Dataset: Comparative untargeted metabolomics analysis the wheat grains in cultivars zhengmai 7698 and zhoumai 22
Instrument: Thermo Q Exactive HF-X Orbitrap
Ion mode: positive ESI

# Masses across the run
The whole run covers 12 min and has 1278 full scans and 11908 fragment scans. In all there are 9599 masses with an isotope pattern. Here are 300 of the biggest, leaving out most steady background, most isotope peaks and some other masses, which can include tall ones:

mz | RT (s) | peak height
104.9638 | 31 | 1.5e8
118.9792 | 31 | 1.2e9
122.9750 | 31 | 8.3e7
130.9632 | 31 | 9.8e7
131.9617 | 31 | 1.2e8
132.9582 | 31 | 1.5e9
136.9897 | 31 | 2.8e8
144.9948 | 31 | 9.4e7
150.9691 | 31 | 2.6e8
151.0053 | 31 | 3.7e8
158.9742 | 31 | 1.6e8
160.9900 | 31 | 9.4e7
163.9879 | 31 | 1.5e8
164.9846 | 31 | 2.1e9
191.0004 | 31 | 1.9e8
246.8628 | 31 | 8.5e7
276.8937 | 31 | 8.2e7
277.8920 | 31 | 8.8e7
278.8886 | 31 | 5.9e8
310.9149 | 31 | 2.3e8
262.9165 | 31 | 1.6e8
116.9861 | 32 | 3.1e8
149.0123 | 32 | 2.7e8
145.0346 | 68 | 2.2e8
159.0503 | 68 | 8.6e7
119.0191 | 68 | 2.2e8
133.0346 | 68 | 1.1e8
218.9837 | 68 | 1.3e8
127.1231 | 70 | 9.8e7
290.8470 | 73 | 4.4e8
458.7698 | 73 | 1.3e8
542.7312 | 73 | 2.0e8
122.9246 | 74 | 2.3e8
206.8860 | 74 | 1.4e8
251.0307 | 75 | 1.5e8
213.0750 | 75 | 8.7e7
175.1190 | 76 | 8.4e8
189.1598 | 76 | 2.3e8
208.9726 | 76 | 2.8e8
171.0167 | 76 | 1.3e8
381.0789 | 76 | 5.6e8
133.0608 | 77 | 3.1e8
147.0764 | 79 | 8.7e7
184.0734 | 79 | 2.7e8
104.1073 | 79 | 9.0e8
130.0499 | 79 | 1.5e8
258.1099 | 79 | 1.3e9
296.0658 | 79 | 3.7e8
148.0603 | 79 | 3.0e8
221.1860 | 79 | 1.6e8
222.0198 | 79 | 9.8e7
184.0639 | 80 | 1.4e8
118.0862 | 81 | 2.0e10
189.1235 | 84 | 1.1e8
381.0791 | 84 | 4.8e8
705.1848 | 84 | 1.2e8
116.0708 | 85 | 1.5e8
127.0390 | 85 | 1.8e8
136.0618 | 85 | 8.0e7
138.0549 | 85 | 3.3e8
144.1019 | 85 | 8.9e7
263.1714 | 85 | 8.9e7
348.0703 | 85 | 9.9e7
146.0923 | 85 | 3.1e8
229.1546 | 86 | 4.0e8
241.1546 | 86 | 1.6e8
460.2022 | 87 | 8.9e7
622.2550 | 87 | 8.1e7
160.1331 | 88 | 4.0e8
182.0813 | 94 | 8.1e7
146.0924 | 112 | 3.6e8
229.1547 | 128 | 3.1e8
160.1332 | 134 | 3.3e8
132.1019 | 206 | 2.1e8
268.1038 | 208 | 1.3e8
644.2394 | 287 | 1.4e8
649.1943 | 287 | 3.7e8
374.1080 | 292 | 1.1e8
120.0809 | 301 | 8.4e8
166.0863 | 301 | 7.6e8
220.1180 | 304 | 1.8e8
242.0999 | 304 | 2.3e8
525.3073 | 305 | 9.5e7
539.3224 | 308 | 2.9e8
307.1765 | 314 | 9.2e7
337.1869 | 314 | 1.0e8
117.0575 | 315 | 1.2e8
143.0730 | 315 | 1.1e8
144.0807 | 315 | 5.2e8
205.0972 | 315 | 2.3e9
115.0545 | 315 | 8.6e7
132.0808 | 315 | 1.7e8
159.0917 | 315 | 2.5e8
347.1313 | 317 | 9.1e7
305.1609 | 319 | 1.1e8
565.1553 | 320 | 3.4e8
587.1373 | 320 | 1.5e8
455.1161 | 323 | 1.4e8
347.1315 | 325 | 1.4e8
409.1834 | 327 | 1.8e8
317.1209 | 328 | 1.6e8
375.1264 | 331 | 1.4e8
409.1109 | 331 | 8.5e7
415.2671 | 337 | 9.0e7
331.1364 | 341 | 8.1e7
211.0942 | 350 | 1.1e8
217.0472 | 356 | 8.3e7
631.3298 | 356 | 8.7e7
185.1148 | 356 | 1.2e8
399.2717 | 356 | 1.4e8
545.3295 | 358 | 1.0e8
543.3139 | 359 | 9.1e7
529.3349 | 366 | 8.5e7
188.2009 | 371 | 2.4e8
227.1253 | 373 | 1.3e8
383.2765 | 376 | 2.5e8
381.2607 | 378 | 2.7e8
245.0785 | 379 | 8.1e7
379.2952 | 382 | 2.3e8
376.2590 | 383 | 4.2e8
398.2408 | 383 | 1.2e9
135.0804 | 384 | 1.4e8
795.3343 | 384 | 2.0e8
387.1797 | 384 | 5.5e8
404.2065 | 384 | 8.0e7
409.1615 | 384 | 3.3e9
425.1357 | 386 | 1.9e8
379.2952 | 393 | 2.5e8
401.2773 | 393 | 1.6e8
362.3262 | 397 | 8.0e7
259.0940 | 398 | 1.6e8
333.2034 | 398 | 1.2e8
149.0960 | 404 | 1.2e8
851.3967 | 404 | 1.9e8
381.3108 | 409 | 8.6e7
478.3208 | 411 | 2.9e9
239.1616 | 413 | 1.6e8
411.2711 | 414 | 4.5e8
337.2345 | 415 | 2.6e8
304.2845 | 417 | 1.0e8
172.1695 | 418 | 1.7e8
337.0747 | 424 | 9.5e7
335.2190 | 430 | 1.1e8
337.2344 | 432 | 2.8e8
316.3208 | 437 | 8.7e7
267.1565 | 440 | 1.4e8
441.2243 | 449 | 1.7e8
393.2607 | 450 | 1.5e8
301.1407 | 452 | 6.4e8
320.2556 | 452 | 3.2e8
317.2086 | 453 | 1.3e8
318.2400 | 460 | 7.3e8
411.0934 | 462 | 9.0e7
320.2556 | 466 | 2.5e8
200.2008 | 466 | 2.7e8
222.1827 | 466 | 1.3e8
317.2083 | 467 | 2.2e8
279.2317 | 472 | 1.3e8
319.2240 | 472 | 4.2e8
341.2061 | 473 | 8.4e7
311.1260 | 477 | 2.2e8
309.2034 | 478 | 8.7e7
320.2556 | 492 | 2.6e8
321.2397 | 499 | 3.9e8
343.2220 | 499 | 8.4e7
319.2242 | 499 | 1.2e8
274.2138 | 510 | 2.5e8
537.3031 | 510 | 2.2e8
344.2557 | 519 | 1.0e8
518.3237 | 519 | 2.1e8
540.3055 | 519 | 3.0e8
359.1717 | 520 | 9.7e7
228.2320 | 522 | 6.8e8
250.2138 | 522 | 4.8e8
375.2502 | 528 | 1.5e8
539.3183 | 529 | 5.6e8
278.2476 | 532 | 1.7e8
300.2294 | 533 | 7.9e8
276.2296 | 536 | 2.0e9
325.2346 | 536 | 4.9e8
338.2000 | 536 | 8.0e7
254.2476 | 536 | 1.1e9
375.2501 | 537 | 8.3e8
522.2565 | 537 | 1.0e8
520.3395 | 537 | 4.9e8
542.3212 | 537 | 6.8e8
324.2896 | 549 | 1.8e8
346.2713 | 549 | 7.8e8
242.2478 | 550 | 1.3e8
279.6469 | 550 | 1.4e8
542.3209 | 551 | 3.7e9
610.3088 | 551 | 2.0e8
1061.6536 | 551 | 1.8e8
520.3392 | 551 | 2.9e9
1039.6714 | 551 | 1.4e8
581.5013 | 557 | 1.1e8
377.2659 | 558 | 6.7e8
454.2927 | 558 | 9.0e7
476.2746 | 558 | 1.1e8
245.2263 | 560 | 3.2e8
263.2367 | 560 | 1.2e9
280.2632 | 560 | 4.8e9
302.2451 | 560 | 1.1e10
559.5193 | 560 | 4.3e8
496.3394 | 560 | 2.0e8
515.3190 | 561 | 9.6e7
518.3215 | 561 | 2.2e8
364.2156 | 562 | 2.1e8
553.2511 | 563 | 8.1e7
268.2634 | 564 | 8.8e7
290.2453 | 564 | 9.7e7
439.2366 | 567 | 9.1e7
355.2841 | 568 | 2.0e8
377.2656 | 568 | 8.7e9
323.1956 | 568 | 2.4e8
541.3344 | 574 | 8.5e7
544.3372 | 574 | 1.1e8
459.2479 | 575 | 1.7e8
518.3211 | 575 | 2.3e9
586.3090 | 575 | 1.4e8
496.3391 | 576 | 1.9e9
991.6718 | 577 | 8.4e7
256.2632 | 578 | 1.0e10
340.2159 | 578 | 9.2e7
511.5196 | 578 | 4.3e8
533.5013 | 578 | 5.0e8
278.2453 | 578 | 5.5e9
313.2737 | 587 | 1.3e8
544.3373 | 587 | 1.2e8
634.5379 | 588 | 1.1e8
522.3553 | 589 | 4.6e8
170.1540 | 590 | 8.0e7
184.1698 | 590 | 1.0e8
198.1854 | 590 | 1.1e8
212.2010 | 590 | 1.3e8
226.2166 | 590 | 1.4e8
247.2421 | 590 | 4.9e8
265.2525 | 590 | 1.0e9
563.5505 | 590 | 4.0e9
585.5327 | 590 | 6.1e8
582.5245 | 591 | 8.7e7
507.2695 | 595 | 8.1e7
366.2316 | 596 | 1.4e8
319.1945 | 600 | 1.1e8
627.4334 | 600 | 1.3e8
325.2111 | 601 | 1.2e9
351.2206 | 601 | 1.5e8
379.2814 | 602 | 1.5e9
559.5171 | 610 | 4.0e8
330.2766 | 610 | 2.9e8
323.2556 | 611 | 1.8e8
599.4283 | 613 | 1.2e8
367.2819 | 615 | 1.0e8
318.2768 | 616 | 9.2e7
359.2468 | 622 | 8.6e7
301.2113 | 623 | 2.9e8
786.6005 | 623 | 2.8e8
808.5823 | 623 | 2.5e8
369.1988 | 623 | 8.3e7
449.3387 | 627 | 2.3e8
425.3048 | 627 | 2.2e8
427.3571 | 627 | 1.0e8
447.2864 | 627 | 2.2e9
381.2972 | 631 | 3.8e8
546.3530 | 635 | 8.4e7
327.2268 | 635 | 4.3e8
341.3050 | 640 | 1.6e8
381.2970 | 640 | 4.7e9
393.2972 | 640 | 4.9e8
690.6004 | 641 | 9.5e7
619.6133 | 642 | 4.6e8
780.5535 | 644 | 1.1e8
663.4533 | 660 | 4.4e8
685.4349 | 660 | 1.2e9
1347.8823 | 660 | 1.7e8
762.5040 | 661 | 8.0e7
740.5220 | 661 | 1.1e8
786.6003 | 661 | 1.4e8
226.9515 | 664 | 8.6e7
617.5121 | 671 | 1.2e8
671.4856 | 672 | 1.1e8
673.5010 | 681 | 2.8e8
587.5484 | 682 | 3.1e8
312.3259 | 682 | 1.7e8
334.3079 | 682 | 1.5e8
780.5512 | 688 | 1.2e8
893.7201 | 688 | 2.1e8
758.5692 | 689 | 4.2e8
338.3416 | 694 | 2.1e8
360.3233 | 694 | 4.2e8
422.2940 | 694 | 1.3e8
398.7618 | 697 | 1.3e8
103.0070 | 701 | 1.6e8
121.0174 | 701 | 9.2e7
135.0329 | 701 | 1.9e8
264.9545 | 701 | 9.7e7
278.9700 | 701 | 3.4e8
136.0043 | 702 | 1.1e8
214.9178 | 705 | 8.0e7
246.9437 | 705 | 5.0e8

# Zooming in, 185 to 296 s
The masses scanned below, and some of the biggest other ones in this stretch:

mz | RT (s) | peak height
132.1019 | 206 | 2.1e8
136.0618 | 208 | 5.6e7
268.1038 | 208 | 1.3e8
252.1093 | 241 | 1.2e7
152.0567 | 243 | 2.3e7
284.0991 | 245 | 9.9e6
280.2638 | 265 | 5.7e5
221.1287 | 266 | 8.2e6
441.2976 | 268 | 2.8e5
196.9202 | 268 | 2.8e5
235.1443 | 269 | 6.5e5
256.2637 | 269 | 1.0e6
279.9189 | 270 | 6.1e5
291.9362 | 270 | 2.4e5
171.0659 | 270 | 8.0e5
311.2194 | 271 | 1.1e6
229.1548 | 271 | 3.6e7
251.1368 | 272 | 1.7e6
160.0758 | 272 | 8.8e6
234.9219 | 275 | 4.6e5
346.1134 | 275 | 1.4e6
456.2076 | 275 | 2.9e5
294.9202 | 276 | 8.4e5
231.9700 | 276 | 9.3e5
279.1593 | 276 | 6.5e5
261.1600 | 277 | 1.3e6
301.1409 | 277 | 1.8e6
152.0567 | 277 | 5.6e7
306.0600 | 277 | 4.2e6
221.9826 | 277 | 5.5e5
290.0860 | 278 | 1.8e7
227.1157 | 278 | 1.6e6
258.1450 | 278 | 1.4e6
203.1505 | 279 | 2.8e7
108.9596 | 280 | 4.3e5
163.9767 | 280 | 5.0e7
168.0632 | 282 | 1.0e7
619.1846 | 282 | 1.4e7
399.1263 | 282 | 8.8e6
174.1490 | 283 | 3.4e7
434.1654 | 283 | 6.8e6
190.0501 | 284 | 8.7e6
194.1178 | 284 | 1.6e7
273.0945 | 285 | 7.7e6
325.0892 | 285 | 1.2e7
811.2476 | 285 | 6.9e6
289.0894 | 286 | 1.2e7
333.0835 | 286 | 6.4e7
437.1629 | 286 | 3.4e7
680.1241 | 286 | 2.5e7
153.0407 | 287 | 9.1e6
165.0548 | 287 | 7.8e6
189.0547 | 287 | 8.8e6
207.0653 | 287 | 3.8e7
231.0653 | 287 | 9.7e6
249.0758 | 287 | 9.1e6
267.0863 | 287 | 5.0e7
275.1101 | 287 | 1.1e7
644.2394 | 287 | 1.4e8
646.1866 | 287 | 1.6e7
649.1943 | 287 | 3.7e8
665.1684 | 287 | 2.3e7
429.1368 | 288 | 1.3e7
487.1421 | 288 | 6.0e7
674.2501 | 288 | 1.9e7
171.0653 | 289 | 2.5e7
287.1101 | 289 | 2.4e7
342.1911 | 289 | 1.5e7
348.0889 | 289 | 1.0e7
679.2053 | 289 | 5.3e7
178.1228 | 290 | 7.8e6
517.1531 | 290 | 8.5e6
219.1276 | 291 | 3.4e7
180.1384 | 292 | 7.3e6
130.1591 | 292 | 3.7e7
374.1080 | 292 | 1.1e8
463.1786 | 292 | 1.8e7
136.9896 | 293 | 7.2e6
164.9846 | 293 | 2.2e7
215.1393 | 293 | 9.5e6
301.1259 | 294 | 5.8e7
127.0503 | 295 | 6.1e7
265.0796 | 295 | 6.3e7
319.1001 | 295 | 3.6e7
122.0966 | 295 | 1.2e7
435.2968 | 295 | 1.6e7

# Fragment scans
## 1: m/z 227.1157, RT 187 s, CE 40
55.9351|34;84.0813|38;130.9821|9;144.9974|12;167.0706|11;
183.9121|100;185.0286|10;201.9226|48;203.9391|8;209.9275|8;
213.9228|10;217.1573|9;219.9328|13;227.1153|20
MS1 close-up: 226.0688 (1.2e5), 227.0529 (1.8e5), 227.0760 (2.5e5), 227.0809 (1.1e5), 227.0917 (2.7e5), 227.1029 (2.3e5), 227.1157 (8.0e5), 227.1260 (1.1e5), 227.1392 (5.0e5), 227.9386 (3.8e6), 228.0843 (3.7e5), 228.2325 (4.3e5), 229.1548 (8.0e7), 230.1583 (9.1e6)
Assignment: Reads as inorganic or metal-containing ion. (p = 0.80) The spectrum may be mixed.

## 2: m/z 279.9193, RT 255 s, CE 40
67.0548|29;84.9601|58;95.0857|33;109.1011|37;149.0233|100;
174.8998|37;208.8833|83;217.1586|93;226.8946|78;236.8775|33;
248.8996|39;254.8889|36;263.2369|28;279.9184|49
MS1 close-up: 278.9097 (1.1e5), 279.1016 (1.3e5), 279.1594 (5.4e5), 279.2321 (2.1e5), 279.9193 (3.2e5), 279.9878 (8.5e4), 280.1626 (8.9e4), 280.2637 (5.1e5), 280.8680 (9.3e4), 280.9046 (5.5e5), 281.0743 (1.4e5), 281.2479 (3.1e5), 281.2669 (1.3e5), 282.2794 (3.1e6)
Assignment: Small ions: 67.0548 C5H7+. No confident formula. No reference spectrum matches. The spectrum may be mixed.

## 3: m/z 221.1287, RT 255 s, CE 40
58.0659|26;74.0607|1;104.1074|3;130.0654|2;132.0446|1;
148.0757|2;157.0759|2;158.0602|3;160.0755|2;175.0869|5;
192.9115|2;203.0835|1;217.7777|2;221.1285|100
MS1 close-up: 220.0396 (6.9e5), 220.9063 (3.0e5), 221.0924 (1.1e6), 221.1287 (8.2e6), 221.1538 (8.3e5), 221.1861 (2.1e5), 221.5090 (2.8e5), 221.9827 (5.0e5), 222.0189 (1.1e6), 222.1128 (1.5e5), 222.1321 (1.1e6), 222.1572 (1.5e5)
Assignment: C12H17N2O2+; most likely C12H16N2O2 as [M+H]+. No structure assigned. (p = 0.78).
Assigned peaks:
58.0659: C3H8N+ (C9H9NO2 lost)
74.0607: C3H8NO+ (C9H9NO lost)
130.0654: C9H8N+ (C3H9NO2 lost)
132.0446: C8H6NO+ (C4H11NO lost)
148.0757: C9H10NO+ (C3H7NO lost)
157.0759: C10H9N2+
158.0602: C10H8NO+
160.0755: C10H10NO+ (C2H7NO lost)
175.0869: C10H11N2O+ (C2H6O lost)
221.1285: precursor
Structure candidates for C12H16N2O2 [M+H]+, most likely first:
O=c1cccc2n1CC1CC2CN(CO)C1, p=46%
C[N+]1([O-])CC2CC(C1)c1cccc(=O)n1C2, p=3%
not listed, p=51%

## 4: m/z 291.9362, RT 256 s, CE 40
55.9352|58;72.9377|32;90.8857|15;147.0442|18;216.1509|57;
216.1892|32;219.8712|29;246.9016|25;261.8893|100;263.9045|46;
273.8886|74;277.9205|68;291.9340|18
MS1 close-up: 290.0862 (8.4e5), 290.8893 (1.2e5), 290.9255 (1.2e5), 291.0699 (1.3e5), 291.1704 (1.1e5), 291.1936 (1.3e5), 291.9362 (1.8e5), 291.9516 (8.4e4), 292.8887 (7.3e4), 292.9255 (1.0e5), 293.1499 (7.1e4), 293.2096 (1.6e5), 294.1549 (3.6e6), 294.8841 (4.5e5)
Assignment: Reads as inorganic or metal-containing ion. (p = 0.80) The spectrum may be mixed.

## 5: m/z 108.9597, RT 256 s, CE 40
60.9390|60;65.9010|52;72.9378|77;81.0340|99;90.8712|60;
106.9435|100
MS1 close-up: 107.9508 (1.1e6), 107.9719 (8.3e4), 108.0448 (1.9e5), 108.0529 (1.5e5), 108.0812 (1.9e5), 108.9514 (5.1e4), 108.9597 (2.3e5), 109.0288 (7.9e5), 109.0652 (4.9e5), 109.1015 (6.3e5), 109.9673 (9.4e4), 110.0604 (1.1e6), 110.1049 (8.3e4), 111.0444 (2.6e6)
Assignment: Reads as inorganic or metal-containing ion. (p = 0.65) The spectrum may be mixed.

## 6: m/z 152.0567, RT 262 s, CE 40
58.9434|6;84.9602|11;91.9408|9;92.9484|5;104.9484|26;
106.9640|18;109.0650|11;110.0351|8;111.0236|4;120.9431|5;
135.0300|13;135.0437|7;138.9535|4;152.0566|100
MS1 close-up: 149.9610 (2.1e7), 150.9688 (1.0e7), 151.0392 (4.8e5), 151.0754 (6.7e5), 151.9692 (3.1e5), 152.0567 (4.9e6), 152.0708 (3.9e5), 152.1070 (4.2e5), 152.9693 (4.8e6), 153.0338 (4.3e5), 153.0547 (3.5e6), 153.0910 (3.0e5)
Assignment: The ion is C5H6N5O+.

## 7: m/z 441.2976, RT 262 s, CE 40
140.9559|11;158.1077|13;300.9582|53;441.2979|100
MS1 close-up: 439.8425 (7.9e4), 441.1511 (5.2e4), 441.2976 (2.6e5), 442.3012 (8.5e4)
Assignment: Ion formula probably C26H42NaO4+. This ion alone may not settle the call.

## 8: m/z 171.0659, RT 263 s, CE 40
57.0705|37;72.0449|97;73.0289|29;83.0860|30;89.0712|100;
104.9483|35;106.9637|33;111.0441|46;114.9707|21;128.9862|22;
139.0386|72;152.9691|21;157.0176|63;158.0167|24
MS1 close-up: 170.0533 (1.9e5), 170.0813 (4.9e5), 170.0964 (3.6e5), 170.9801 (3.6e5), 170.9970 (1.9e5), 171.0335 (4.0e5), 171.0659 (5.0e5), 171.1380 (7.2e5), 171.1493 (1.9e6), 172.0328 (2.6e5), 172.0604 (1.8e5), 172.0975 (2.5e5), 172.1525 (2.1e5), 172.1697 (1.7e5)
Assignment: Neutral losses: C2H4O2 to 111.0441. Small ions: 111.0441 C6H7O2+, 89.0712 C3H9N2O+, 83.0860 C6H11+, 73.0289 C3H5O2+, 57.0705 C4H9+. No confident formula. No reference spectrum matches. The spectrum may be mixed.

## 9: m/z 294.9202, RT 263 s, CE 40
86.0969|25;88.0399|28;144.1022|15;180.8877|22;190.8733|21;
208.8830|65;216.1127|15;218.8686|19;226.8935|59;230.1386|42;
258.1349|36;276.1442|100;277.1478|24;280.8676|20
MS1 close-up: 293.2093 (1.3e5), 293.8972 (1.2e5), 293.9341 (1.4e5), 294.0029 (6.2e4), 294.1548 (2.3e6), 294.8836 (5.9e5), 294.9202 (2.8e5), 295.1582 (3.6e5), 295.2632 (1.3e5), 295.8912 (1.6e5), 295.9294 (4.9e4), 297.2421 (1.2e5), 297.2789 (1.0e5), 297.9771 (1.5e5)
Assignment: Reads as inorganic or metal-containing ion. A better scan would help confirm this. (p = 0.78) The spectrum may be mixed.

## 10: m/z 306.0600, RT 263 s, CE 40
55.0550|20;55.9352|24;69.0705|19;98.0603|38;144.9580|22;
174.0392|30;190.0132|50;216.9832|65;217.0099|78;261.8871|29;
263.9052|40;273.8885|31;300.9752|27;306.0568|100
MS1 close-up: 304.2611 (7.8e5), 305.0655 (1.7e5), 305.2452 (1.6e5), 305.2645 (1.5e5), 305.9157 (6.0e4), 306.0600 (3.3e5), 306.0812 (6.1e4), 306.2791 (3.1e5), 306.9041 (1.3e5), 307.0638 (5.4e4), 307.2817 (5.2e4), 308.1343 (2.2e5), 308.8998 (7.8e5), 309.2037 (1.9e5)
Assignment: The ion is C10H13KN5O4+. This ion alone may not settle the call. The spectrum may be mixed.

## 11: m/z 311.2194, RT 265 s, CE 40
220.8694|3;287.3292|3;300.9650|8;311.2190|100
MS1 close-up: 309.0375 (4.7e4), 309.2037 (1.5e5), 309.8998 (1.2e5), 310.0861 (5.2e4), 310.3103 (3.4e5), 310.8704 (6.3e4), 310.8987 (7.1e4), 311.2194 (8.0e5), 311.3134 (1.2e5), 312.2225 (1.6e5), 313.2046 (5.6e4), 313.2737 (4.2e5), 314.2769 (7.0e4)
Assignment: Ion formula probably C16H32NaO4+. This ion alone may not settle the call.

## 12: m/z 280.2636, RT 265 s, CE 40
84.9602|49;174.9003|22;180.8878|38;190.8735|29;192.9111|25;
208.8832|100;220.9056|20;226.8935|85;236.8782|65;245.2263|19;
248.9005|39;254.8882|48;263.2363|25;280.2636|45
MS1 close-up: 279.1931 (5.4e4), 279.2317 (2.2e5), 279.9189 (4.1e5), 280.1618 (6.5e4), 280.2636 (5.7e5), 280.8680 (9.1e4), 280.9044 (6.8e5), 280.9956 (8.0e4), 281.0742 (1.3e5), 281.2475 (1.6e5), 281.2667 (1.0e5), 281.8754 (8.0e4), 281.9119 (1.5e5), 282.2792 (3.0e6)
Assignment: No confident formula. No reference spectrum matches. The spectrum may be mixed.

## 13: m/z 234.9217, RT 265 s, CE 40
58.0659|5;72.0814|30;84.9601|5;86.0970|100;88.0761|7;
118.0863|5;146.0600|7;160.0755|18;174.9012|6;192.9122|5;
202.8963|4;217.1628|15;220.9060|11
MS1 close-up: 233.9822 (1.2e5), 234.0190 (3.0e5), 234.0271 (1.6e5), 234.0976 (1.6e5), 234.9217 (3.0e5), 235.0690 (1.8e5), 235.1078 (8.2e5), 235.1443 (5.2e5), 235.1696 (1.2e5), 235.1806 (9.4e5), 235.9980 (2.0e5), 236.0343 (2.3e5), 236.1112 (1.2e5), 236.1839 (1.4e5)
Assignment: No confident formula. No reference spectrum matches. The spectrum may be mixed.

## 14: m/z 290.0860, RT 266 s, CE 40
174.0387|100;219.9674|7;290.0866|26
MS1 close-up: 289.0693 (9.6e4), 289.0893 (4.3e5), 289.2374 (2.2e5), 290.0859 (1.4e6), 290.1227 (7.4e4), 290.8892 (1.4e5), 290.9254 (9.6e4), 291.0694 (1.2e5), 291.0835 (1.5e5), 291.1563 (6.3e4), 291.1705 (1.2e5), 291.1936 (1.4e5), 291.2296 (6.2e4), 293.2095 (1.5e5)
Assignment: [M+Na]+ of C10H13N5O4; a weak lead is Adenosine, Nc1ncnc2c1ncn2C1OC(CO)C(O)C1O or something close to it. This ion alone may not settle the call. (p = 0.55).
Assigned peaks:
174.0387: C5H5N5NaO+ (C5H8O3 lost)
290.0866: precursor

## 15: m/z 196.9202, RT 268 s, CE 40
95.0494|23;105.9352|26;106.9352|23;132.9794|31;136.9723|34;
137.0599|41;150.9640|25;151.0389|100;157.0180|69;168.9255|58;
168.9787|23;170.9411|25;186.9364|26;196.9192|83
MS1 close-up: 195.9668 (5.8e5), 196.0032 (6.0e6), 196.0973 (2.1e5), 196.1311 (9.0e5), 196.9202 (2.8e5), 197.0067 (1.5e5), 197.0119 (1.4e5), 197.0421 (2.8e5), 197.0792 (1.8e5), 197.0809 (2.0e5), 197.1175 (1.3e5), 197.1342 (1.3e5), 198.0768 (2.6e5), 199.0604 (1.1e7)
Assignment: Neutral losses: CO to 168.9255. No confident formula. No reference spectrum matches. The spectrum may be mixed.

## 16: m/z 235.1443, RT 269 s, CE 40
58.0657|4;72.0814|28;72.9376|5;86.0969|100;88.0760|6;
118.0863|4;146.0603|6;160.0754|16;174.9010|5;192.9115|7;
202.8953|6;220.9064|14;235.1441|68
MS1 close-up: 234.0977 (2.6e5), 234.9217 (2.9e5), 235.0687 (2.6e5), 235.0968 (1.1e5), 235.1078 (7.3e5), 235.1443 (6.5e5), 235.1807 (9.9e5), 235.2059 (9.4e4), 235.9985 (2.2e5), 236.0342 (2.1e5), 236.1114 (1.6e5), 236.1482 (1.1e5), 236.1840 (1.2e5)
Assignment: The ion is C13H19N2O2+. This ion alone may not settle the call. (p = 0.92).
Assigned peaks:
58.0657: C3H8N+ (C10H11NO2 lost)
72.0814: C4H10N+ (C9H9NO2 lost)
86.0969: C5H12N+ (C8H7NO2 lost)
88.0760: C4H10NO+ (C9H9NO lost)
118.0863: C5H12NO2+ (C8H7N lost)
146.0603: C9H8NO+ (C4H11NO lost)
160.0754: C10H10NO+ (C3H9NO lost)
235.1441: precursor

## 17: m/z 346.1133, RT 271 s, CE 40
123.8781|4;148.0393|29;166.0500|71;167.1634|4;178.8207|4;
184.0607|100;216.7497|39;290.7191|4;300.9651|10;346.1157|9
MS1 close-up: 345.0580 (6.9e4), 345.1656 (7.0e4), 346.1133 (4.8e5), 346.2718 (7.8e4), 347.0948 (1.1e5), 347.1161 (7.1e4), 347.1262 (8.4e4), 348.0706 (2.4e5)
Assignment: C14H20NO9+; most likely C14H19NO9 as [M+H]+. No structure assigned. (p = 0.96).
Assigned peaks:
148.0393: C8H6NO2+ (C6H14O7 lost)
166.0500: C8H8NO3+ (C6H12O6 lost)
184.0607: C8H10NO4+ (C6H10O5 lost)
346.1157: precursor

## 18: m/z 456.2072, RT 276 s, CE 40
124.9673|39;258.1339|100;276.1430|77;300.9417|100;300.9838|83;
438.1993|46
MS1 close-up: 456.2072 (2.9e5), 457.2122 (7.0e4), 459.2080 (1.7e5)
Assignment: Ion formula probably C18H34NO12+. The call may need more than this one scan.

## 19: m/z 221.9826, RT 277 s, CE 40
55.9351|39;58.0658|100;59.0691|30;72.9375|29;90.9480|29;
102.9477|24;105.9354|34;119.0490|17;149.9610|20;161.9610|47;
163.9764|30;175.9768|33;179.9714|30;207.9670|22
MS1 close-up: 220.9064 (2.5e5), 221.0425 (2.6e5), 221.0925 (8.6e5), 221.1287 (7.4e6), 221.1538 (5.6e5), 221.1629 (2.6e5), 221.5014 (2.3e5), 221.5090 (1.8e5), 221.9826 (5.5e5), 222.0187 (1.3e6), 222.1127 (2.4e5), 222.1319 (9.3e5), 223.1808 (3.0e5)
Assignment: Reads as inorganic or metal-containing ion. (p = 0.80) The spectrum may be mixed.

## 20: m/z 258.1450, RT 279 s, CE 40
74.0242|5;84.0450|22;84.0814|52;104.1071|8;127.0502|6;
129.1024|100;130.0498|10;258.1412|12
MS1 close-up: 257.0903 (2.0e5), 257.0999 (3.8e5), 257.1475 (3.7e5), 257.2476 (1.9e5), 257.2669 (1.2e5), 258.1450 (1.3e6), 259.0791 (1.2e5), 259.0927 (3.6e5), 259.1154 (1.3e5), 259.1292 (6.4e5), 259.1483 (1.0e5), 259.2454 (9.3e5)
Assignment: Ion formula probably C11H20N3O4+. (p = 0.66).
Assigned peaks:
74.0242: C2H4NO2+ (C9H16N2O2 lost)
84.0450: C4H6NO+ (C7H14N2O3 lost)
84.0814: C5H10N+ (C6H10N2O4 lost)
104.1071: C5H14NO+ (C6H6N2O3 lost)
127.0502: C5H7N2O2+ (C6H13NO2 lost)
129.1024: C6H13N2O+ (C5H7NO3 lost)
130.0498: C5H8NO3+ (C6H12N2O lost)

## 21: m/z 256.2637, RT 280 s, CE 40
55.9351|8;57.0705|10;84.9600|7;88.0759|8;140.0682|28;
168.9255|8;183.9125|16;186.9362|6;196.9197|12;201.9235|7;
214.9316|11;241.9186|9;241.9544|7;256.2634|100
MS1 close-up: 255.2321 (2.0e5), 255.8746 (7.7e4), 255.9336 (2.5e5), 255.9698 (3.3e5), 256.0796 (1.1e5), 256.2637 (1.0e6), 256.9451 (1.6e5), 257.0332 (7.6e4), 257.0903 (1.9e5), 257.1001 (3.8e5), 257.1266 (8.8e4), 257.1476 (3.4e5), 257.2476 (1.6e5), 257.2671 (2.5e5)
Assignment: C16H34NO+; most likely C16H33NO as [M+H]+. No structure assigned.

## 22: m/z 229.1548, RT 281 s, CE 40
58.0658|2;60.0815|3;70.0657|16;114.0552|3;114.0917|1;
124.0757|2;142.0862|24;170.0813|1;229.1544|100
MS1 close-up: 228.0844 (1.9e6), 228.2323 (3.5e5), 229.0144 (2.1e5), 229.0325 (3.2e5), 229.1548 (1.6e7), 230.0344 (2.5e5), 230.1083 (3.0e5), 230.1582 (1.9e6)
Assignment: Likely Tmap, CC(C(=O)N1CCCC1C(=O)[O-])[N+](C)(C)C (C11H21N2O3, [M]+). (p = 0.70).
Assigned peaks:
58.0658: C3H8N+ (C8H13NO3 lost)
60.0815: C3H10N+ protonated trimethylamine
70.0657: C4H8N+ pyrrolinium (proline/pyrrolidine immonium)
114.0552: C5H8NO2+ (C6H13NO lost)
114.0917: C6H12NO+ (C5H9NO2 lost)
124.0757: C7H10NO+ (C4H11NO2 lost)
142.0862: C7H12NO2+ (C4H9NO lost)
170.0813: C8H12NO3+ (C3H9N lost)
229.1544: precursor
Structure candidates for C11H20N2O3 [M]+, most likely first:
Tmap, CC(C(=O)N1CCCC1C(=O)[O-])[N+](C)(C)C, p=70%
not listed, p=30%

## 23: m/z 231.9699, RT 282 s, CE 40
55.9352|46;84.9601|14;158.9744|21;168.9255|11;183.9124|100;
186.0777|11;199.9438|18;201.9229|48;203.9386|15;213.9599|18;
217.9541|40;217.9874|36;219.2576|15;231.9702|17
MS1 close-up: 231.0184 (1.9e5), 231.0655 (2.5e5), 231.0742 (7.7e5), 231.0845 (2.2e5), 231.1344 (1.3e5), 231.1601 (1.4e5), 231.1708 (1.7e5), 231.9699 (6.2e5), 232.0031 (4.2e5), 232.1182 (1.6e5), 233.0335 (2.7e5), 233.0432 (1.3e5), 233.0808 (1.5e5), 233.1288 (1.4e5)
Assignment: Reads as inorganic or metal-containing ion. (p = 0.80) The spectrum may be mixed.

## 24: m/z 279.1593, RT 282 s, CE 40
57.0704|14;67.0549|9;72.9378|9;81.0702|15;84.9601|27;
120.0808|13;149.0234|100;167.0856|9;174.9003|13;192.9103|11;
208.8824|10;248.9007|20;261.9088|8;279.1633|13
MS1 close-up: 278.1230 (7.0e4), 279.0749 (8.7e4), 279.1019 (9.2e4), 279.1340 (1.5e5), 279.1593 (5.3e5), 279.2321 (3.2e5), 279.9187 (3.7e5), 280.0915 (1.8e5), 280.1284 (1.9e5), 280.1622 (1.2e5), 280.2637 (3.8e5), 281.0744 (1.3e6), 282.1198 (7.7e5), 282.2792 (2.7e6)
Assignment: Small ions: 120.0808 C8H10N+, 81.0702 C6H9+, 67.0549 C5H7+, 57.0704 C4H9+. Formula candidates: C16H23O4+, score 0.26. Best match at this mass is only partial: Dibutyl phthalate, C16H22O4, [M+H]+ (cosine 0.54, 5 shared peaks). The spectrum may be mixed.

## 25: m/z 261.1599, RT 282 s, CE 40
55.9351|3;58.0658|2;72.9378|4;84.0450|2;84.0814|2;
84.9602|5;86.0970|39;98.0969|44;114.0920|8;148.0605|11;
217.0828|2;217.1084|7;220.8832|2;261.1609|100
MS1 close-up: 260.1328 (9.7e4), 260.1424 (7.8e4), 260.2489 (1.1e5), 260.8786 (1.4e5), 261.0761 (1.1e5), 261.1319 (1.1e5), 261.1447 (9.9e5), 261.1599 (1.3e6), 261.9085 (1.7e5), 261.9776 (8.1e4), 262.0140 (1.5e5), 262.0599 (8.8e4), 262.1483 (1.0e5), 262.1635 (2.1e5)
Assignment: Ion formula probably C15H21N2O2+. A better scan would help confirm this. (p = 0.81) The spectrum may be mixed.
Assigned peaks:
58.0658: C3H8N+
84.0450: C4H6NO+ (C11H15NO lost)
84.0814: C5H10N+ (C10H11NO2 lost)
86.0970: C5H12N+ (C10H9NO2 lost)
98.0969: C6H12N+ (C9H9NO2 lost)
114.0920: C6H12NO+ (C9H9NO lost)
261.1609: precursor

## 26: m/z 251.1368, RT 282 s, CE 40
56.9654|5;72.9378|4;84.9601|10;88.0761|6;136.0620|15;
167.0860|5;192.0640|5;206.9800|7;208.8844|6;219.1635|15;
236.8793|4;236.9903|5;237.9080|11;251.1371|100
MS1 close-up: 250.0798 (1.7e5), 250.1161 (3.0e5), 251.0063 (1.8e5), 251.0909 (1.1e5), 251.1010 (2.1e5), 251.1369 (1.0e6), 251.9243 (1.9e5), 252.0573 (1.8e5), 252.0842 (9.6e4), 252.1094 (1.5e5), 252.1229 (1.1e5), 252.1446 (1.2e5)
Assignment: The ion is C11H20N2NaO3+. This ion alone may not settle the call.

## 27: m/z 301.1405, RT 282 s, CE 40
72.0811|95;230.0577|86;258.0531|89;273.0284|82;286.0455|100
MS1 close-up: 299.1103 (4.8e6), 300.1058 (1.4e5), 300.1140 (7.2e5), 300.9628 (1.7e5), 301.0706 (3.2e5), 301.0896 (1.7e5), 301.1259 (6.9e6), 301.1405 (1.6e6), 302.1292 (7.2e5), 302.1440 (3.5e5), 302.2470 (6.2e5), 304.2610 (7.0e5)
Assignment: The ion is C16H22NaO4+. This ion alone may not settle the call. The spectrum may be mixed.

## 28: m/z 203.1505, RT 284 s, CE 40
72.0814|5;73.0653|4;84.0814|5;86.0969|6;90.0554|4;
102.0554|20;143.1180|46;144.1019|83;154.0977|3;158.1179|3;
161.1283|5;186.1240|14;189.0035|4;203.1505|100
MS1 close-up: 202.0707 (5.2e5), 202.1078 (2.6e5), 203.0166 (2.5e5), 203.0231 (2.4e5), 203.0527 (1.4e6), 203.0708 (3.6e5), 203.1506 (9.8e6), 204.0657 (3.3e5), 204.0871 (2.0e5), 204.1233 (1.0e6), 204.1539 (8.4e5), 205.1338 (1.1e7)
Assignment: Level 3: related to the [M+H]+ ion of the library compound, C=CC(=O)NCCCCN=C(N)N, with +H2O (+18.0106 Da). Ion formula C8H19N4O2+. Reads as water added: a hydrated form, or a less dehydrated ion of the same compound. Treat the relationship as a lead only.
Assigned peaks:
72.0814: C4H10N+ (C4H9N3O2 lost)
102.0554: C4H8NO2+ (C4H11N3 lost)
143.1180: C7H15N2O+ (CH4N2O lost)
144.1019: C7H14NO2+ (CH5N3 lost)
161.1283: C7H17N2O2+ (CH2N2 lost)
186.1240: C8H16N3O2+ (NH3 lost)
203.1505: precursor

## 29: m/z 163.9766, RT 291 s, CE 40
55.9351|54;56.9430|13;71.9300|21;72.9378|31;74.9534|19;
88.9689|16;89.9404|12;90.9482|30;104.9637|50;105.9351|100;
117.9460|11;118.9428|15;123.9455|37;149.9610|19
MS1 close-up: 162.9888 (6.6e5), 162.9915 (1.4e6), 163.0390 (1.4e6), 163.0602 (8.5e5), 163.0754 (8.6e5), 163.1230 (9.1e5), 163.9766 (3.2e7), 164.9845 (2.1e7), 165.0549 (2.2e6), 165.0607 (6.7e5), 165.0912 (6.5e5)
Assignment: Reads as inorganic or metal-containing ion. (p = 0.80)

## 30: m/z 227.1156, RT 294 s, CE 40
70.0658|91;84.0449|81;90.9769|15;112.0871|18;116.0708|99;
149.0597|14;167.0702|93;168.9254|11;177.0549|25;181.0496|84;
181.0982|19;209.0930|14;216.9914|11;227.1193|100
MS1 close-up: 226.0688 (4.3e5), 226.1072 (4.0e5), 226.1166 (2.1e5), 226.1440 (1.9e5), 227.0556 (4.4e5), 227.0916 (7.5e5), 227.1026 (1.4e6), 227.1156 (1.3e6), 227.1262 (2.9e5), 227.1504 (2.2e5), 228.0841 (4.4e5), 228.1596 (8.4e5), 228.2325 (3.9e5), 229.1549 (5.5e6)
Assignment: Small ions: 116.0708 C5H10NO2+, 112.0871 C5H10N3+, 84.0449 C4H6NO+, 70.0658 C4H8N+. Often a marker: 84.0449 (glutamate or glutamine fragment), 70.0658 (proline immonium); isomers are possible. No confident formula. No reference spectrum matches. The spectrum may be mixed.

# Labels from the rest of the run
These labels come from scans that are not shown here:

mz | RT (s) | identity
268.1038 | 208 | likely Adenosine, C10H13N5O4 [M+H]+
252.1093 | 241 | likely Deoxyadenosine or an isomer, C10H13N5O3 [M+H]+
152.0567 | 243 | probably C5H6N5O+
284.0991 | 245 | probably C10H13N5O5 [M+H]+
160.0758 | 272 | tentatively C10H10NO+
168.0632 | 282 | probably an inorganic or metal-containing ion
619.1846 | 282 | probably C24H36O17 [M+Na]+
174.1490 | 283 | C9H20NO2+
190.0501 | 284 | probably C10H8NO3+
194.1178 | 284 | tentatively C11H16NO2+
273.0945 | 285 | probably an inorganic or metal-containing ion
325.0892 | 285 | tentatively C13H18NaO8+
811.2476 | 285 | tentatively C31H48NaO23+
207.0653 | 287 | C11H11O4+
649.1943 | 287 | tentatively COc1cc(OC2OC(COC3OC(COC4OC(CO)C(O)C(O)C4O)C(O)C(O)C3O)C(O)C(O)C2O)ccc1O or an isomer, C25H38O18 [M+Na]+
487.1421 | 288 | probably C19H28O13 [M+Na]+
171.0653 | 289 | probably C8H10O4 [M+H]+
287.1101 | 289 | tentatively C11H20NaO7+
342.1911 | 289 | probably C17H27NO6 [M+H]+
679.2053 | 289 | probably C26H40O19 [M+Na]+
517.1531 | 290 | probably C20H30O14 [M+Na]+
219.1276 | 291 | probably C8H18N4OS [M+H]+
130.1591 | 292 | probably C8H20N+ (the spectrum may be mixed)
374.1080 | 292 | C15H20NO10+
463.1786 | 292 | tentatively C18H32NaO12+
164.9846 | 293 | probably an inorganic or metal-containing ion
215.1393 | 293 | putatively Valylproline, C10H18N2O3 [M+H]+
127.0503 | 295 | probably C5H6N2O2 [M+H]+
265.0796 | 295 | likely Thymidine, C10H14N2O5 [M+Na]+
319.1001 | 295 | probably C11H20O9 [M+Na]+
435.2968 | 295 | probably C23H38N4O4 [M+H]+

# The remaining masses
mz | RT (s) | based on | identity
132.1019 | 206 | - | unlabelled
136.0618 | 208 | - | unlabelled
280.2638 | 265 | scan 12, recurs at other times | unlabelled (perhaps background, or a peak's tail)
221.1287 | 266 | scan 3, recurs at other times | probably C12H16N2O2 [M+H]+ (perhaps background, or a peak's tail)
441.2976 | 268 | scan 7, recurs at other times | tentatively C26H42NaO4+ (perhaps background, or a peak's tail)
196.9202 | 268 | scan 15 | unlabelled
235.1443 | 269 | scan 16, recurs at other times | probably C13H19N2O2+ (perhaps background, or a peak's tail)
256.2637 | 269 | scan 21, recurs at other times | probably C16H33NO [M+H]+ (perhaps background, or a peak's tail)
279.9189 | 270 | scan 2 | unlabelled
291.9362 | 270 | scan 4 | probably an inorganic or metal-containing ion
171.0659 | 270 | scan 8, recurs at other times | unlabelled (perhaps background, or a peak's tail)
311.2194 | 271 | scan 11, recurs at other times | tentatively C16H32NaO4+ (perhaps background, or a peak's tail)
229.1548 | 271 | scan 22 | likely Tmap, C11H21N2O3 [M]+
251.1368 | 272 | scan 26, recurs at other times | probably C11H20N2NaO3+ (perhaps background, or a peak's tail)
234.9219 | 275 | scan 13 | unlabelled
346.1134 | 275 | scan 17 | probably C14H19NO9 [M+H]+
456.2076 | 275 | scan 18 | tentatively C18H34NO12+
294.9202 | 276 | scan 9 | probably an inorganic or metal-containing ion
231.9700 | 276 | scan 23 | probably an inorganic or metal-containing ion
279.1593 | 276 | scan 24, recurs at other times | unlabelled (perhaps background, or a peak's tail)
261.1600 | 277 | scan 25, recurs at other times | tentatively C15H21N2O2+ (the spectrum may be mixed) (perhaps background, or a peak's tail)
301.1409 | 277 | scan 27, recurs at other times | probably C16H22NaO4+ (the spectrum may be mixed) (perhaps background, or a peak's tail)
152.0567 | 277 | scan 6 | probably C5H6N5O+
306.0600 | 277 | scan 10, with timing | probably [M+K]+ of the molecule that gives 290.0860 (tentatively Adenosine or an isomer)
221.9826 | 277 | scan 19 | probably an inorganic or metal-containing ion
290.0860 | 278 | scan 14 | tentatively Adenosine or an isomer, C10H13N5O4 [M+Na]+
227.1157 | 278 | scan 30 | unlabelled
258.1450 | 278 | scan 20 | tentatively C11H20N3O4+
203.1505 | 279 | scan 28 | C8H19N4O2+
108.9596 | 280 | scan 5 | probably an inorganic or metal-containing ion
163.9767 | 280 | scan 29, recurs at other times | probably an inorganic or metal-containing ion (perhaps background, or a peak's tail)
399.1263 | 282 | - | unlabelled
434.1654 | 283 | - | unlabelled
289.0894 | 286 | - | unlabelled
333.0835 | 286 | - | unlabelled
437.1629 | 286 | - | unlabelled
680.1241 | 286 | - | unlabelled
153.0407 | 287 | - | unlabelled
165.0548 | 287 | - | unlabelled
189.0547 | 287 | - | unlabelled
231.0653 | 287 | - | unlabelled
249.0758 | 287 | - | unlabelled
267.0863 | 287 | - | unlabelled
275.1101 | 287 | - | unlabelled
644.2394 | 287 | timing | probably [M+NH4]+ of the molecule that gives 649.1943 (C25H38O18)
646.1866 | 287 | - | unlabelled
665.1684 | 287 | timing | probably [M+K]+ of the molecule that gives 649.1943 (C25H38O18)
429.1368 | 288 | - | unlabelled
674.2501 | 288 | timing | probably [M+NH4]+ of the molecule that gives 679.2053 (C26H40O19)
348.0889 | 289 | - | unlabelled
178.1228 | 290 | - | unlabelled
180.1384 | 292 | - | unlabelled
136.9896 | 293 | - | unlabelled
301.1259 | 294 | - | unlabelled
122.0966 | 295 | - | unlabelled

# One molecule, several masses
- At 278 s, 2 masses probably come from one molecule, tentatively Adenosine or an isomer (C10H13N5O4): 290.0860 [M+Na]+ and 306.0600 [M+K]+.
- At 287 s, 3 masses probably come from one molecule, tentatively COc1cc(OC2OC(COC3OC(COC4OC(CO)C(O)C(O)C4O)C(O)C(O)C3O)C(O)C(O)C2O)ccc1O or an isomer (C25H38O18): 649.1943 [M+Na]+, 644.2394 [M+NH4]+ and 665.1684 [M+K]+.
- At 289 s, 2 masses probably come from one molecule, C26H40O19: 679.2053 [M+Na]+ and 674.2501 [M+NH4]+.